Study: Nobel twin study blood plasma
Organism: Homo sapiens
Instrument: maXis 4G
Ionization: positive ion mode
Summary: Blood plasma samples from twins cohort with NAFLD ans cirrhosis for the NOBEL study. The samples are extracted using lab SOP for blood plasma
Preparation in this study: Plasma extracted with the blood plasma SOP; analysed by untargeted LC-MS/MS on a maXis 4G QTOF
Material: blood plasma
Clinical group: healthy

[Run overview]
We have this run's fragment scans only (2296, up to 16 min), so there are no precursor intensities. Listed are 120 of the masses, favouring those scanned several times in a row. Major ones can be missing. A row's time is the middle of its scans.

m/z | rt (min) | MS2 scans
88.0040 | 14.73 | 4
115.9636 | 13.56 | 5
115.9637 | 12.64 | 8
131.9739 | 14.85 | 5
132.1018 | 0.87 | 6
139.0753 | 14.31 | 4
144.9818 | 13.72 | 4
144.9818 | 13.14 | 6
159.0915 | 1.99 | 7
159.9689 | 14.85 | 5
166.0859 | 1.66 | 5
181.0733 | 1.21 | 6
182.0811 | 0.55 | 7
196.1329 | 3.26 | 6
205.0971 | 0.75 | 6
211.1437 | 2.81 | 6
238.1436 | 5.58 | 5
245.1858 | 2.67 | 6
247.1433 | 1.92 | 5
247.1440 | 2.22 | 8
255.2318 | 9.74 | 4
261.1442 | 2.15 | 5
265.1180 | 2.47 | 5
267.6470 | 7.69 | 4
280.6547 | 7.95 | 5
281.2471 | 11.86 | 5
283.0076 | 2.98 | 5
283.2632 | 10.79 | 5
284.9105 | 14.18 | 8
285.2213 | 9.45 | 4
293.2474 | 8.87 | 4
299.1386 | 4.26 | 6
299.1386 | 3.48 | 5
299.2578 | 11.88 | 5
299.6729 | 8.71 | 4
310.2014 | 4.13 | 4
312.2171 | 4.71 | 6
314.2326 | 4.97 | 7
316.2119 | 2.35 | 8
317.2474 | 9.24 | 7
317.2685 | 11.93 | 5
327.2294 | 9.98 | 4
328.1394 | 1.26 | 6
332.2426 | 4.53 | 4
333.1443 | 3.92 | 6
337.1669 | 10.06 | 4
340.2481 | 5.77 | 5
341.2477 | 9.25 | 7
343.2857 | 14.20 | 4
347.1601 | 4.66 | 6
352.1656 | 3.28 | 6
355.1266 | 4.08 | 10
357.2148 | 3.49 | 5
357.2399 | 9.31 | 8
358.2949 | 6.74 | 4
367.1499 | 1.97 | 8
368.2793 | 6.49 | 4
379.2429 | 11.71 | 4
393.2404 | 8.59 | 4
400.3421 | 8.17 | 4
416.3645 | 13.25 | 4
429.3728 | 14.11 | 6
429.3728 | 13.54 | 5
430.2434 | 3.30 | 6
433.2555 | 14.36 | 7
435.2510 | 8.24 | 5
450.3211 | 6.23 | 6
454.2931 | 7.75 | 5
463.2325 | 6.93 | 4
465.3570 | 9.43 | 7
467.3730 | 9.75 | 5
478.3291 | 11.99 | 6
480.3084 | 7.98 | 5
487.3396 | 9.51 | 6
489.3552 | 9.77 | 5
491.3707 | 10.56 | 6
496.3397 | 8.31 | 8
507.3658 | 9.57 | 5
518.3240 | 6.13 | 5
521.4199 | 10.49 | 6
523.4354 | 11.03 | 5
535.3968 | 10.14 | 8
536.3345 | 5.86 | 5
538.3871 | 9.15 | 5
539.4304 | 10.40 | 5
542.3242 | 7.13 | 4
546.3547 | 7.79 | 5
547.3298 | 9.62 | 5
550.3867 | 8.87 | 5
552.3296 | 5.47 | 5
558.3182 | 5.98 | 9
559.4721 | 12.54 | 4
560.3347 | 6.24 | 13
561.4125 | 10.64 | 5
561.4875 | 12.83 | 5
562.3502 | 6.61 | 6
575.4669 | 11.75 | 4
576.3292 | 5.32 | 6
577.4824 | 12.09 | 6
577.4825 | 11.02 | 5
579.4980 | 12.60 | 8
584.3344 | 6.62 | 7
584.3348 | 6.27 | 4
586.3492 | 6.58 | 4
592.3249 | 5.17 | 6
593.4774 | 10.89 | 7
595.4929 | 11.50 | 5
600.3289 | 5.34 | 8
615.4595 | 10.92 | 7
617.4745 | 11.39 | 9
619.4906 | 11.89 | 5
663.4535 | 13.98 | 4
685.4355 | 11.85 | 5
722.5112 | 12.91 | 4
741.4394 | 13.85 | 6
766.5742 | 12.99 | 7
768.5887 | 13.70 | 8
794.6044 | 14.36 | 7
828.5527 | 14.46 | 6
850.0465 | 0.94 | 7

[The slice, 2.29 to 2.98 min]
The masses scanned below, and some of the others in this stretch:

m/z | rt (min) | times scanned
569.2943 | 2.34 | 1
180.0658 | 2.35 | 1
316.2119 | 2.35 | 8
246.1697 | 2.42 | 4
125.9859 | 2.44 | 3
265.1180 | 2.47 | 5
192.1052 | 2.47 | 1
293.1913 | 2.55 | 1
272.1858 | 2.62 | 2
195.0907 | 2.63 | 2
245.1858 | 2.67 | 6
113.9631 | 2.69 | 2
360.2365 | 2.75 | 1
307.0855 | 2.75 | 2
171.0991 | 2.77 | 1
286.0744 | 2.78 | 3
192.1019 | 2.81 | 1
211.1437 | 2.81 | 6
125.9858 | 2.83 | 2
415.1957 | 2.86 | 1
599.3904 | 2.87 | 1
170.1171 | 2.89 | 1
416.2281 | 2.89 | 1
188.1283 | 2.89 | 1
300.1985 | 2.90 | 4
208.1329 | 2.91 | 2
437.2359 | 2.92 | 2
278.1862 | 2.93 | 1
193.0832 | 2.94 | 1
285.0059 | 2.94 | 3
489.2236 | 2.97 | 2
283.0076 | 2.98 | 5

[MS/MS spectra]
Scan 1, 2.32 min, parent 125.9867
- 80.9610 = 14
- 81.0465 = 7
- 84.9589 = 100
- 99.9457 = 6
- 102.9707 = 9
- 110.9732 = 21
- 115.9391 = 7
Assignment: Reads as inorganic or metal-containing ion. (p = 0.80)

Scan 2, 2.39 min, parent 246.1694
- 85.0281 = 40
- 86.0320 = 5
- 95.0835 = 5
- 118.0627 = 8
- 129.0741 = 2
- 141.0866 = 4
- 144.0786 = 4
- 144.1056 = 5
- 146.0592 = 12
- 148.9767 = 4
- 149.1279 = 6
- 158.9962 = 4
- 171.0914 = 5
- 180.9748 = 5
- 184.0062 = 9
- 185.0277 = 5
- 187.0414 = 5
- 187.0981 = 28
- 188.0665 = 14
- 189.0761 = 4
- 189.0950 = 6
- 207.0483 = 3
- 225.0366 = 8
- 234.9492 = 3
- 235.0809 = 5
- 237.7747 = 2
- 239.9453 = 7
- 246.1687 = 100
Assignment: The ion is C12H24NO4+.

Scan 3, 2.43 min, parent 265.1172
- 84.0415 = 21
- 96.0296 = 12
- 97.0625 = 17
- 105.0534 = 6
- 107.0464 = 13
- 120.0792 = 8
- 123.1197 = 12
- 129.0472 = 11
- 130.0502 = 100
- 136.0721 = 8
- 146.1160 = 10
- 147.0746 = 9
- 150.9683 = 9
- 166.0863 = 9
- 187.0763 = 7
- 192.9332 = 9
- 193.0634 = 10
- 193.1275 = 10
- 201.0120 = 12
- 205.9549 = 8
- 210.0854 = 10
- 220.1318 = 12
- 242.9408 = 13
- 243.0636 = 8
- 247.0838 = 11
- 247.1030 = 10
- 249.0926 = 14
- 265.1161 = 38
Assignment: The ion is C13H17N2O4+. A better scan would help confirm this.

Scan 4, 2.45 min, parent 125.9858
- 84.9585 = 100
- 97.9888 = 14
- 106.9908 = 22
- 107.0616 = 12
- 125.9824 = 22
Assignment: Reads as inorganic or metal-containing ion. A better scan would help confirm this. (p = 0.76)

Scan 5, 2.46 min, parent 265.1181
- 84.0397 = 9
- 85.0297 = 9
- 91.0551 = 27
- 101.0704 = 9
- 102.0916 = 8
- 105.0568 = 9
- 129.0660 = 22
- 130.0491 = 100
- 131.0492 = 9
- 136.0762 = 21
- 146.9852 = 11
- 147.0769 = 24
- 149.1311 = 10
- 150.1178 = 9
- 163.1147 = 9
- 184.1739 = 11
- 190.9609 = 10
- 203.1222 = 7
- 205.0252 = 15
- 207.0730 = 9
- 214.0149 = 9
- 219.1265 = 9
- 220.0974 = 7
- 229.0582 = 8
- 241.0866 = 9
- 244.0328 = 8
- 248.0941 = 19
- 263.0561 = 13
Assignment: Precursor loses C5H7NO3 to 136.0762. Assigned product ions: 147.0769 C5H11N2O3+, 130.0491 C5H8NO3+, 129.0660 C5H9N2O2+. Tentatively Phenylacetylglutamine, NC(=O)CCC(NC(=O)Cc1ccccc1)C(=O)O (C13H16N2O4, [M+H]+). (p = 0.56). Likely class: Carboxylic acids and derivatives.
Chance of each structure for C13H16N2O4 [M+H]+:
Phenylacetylglutamine, NC(=O)CCC(NC(=O)Cc1ccccc1)C(=O)O 0.56
other 0.44

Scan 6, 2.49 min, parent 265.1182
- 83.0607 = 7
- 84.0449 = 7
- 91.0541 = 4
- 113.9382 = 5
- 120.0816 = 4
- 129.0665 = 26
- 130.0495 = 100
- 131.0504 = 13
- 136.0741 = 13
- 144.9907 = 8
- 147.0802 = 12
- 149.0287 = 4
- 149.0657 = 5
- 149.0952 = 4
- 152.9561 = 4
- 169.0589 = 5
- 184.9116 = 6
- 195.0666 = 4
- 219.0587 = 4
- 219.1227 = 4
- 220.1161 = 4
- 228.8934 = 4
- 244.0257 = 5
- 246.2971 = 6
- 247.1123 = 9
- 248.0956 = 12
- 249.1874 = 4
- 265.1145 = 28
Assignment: Fragments: 130.0495 C5H8NO3+, 129.0665 C5H9N2O2+. Tentatively Phenylacetylglutamine, NC(=O)CCC(NC(=O)Cc1ccccc1)C(=O)O (C13H16N2O4, [M+H]+). (p = 0.56). Likely class: Carboxylic acids and derivatives.
Chance of each structure for C13H16N2O4 [M+H]+:
Phenylacetylglutamine, NC(=O)CCC(NC(=O)Cc1ccccc1)C(=O)O 0.56
other 0.44

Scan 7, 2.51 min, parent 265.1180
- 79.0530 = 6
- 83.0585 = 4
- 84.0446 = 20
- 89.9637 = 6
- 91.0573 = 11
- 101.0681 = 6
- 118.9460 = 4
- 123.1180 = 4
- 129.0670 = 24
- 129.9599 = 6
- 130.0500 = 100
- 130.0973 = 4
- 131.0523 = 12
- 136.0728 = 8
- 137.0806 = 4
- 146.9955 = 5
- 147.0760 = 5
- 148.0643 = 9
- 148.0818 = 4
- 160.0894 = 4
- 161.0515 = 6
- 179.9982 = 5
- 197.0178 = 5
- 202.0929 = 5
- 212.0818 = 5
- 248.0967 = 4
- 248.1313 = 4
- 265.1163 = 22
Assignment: Tentatively Phenylacetylglutamine, NC(=O)CCC(NC(=O)Cc1ccccc1)C(=O)O (C13H16N2O4, [M+H]+). (p = 0.52). Likely class: Carboxylic acids and derivatives. A better scan would help confirm this.
Chance of each structure for C13H16N2O4 [M+H]+:
Phenylacetylglutamine, NC(=O)CCC(NC(=O)Cc1ccccc1)C(=O)O 0.52
other 0.48

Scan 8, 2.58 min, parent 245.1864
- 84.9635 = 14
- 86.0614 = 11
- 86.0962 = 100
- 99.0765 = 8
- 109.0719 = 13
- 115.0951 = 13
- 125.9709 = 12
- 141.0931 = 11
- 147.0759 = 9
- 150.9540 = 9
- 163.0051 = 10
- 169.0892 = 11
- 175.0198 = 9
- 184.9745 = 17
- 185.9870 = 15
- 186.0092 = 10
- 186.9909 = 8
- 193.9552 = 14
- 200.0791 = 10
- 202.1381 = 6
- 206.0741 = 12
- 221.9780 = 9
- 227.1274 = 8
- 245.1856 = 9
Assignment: The ion is C12H25N2O3+. A better scan would help confirm this.

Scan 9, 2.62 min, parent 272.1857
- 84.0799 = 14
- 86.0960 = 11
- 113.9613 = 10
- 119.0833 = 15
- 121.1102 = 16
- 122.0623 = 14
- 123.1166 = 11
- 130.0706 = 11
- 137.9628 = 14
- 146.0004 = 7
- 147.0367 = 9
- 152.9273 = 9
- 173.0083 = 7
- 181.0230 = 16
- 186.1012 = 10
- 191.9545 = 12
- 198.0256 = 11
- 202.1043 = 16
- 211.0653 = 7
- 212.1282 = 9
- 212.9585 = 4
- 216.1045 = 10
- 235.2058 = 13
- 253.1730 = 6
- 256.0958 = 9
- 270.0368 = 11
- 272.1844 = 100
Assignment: Ion formula probably C14H26NO4+. A better scan would help confirm this.

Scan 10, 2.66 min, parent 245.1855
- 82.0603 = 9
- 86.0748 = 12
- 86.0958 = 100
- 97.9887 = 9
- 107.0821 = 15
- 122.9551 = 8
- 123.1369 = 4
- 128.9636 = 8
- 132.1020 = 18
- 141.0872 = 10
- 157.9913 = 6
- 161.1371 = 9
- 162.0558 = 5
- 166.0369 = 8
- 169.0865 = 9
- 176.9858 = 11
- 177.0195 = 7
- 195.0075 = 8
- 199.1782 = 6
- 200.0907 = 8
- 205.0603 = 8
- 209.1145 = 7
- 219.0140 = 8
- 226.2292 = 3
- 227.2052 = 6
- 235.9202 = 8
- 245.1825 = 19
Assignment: Peaks explained: 132.1020 C6H14NO2+, 86.0958 C5H12N+. C12H25N2O3+; most likely C12H24N2O3 as [M+H]+. No structure assigned. (p = 0.90). Likely class: Carboxylic acids and derivatives.
Chance of each structure for C12H24N2O3 [M+H]+:
Leucylleucine, CC(C)CC(N)C(=O)NC(CC(C)C)C(=O)O 0.10
H-Leu-Ile-OH, CCC(C)C(NC(=O)C(N)CC(C)C)C(=O)O 0.07
other 0.83

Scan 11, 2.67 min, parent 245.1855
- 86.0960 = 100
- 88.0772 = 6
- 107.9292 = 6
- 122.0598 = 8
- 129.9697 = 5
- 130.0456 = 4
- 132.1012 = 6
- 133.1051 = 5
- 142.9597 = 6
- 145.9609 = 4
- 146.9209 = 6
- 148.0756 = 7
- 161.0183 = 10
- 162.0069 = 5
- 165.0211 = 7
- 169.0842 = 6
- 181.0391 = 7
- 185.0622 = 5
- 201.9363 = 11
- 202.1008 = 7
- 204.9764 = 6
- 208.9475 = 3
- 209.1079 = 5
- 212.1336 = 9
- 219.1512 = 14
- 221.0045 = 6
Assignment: Assigned ions: 132.1012 C6H14NO2+, 122.0598 C7H8NO+, 86.0960 C5H12N+. C12H25N2O3+; most likely C12H24N2O3 as [M+H]+. No structure assigned. (p = 0.90). Likely class: Carboxylic acids and derivatives.
Chance of each structure for C12H24N2O3 [M+H]+:
Leucylleucine, CC(C)CC(N)C(=O)NC(CC(C)C)C(=O)O 0.10
H-Leu-Ile-OH, CCC(C)C(NC(=O)C(N)CC(C)C)C(=O)O 0.06
other 0.84

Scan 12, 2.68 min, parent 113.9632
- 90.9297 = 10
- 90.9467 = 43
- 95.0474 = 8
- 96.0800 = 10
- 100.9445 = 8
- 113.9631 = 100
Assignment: Reads as inorganic or metal-containing ion. (p = 0.65)

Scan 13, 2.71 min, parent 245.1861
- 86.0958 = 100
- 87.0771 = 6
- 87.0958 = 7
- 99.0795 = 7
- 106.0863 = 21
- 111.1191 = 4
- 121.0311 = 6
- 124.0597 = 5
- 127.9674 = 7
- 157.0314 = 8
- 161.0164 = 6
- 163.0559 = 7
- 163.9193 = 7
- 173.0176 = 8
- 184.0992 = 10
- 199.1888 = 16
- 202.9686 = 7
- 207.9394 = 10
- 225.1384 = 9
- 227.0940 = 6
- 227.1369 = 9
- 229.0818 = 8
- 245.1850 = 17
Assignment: Fragments: 106.0863 C4H12NO2+, 99.0795 C6H11O+, 86.0958 C5H12N+. Tentatively Leucylleucine, CC(C)CC(N)C(=O)NC(CC(C)C)C(=O)O or a related isomer (C12H24N2O3, [M+H]+). (p = 0.55). Likely class: Carboxylic acids and derivatives.
Chance of each structure for C12H24N2O3 [M+H]+:
Leucylleucine, CC(C)CC(N)C(=O)NC(CC(C)C)C(=O)O 0.09
H-Leu-Ile-OH, CCC(C)C(NC(=O)C(N)CC(C)C)C(=O)O 0.05
other 0.86

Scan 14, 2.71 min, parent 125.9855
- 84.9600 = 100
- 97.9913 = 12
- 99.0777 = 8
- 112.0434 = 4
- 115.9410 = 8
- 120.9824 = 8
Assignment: Probably not a sample metabolite as such: calcium adduct ion, CaC3H4NO2+. (p = 0.65)

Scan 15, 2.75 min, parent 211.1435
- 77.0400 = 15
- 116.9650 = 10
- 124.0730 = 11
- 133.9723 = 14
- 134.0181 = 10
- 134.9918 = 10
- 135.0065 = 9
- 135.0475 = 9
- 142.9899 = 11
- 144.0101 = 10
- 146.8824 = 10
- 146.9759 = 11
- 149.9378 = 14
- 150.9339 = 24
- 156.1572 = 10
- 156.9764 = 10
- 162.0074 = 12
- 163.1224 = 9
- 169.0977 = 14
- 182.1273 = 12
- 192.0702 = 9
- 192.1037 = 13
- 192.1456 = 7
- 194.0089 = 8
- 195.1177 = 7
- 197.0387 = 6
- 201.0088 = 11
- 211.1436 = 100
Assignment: Ion formula probably C11H19N2O2+. A better scan would help confirm this.

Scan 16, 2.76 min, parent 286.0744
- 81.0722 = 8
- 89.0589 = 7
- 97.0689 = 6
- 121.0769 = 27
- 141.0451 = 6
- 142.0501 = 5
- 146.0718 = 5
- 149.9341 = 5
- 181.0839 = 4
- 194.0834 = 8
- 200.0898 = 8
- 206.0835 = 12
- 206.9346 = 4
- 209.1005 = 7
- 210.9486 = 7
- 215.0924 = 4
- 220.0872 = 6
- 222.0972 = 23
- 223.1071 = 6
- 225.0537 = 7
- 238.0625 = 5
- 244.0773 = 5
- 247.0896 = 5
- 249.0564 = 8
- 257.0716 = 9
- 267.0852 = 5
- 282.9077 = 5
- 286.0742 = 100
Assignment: Peaks explained: 220.0872 C14H10N3+, 141.0451 C9H5N2+. C15H13ClN3O+; most likely C15H12ClN3O as [M+H]+. No structure assigned.

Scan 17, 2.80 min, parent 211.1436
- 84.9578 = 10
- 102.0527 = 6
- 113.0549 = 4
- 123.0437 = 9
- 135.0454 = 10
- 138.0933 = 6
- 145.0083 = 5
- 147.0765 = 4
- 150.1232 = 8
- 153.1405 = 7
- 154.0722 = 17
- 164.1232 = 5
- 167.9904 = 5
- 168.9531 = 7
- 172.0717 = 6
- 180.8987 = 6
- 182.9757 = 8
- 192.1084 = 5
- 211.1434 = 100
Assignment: The ion is C11H19N2O2+. A better scan would help confirm this.

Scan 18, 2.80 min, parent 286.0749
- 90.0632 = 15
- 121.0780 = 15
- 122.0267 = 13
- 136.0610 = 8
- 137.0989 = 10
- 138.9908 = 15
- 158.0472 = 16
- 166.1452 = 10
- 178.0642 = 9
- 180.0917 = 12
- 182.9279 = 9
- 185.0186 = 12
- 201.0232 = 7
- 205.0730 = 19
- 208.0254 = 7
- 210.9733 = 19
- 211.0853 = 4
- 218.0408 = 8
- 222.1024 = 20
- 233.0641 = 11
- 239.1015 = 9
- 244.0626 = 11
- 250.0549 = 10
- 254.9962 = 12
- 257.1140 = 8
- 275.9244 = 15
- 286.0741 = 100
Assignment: Ion formula probably C15H13ClN3O+. A better scan would help confirm this.

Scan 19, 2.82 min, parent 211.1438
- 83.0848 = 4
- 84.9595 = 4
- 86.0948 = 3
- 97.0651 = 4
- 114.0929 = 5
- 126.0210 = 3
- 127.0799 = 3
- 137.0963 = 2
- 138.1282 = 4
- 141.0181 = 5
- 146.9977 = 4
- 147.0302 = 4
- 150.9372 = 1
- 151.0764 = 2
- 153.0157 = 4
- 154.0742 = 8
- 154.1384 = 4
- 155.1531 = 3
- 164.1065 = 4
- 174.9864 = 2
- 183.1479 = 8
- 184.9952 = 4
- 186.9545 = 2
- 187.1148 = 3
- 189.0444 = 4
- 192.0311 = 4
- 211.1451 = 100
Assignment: Precursor loses CO to 183.1479. By mass alone: 164.1065 C10H14NO+, 137.0963 C9H13O+, 97.0651 C6H9O+, 83.0848 C6H11+.

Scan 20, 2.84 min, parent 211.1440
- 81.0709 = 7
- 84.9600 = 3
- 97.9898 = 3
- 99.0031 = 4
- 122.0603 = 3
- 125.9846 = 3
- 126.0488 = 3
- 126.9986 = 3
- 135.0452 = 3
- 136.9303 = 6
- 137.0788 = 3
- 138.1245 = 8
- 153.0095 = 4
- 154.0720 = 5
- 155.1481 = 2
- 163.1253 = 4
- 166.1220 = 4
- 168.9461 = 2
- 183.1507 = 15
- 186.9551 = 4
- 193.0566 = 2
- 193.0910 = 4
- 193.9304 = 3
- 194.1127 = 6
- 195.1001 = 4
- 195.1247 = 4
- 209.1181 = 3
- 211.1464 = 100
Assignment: Precursor loses CH3NO to 166.1220. By mass alone: 166.1220 C10H16NO+, 122.0603 C7H8NO+.

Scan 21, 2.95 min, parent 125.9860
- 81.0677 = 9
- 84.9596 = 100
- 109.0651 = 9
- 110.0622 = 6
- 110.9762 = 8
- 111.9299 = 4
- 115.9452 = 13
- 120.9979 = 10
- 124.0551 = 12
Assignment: Reads as inorganic or metal-containing ion. A better scan would help confirm this. (p = 0.76)

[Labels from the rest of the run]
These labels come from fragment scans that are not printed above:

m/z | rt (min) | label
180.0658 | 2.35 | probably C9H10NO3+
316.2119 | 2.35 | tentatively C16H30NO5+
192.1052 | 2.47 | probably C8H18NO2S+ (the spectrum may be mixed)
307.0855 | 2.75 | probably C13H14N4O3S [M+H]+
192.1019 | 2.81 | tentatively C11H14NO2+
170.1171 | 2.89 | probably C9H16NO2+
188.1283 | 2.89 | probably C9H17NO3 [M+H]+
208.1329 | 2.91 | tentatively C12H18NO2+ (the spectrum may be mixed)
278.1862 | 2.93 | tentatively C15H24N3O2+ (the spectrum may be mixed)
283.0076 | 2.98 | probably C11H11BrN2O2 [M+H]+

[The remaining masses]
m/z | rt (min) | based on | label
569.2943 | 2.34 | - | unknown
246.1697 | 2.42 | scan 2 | probably C12H24NO4+
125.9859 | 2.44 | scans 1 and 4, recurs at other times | probably an inorganic or metal-containing ion (perhaps background, or a peak's tail)
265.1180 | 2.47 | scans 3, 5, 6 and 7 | tentatively Phenylacetylglutamine, C13H16N2O4 [M+H]+
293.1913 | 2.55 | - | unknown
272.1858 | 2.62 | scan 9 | tentatively C14H26NO4+
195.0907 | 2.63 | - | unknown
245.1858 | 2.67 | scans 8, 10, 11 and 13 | tentatively Leucylleucine or an isomer, C12H24N2O3 [M+H]+
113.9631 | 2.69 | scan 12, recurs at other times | probably an inorganic or metal-containing ion (perhaps background, or a peak's tail)
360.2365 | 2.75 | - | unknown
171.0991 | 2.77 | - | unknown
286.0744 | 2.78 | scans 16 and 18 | probably C15H12ClN3O [M+H]+
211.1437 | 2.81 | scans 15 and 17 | tentatively C11H19N2O2+
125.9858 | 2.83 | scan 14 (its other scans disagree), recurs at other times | probably a calcium adduct ion (perhaps background, or a peak's tail)
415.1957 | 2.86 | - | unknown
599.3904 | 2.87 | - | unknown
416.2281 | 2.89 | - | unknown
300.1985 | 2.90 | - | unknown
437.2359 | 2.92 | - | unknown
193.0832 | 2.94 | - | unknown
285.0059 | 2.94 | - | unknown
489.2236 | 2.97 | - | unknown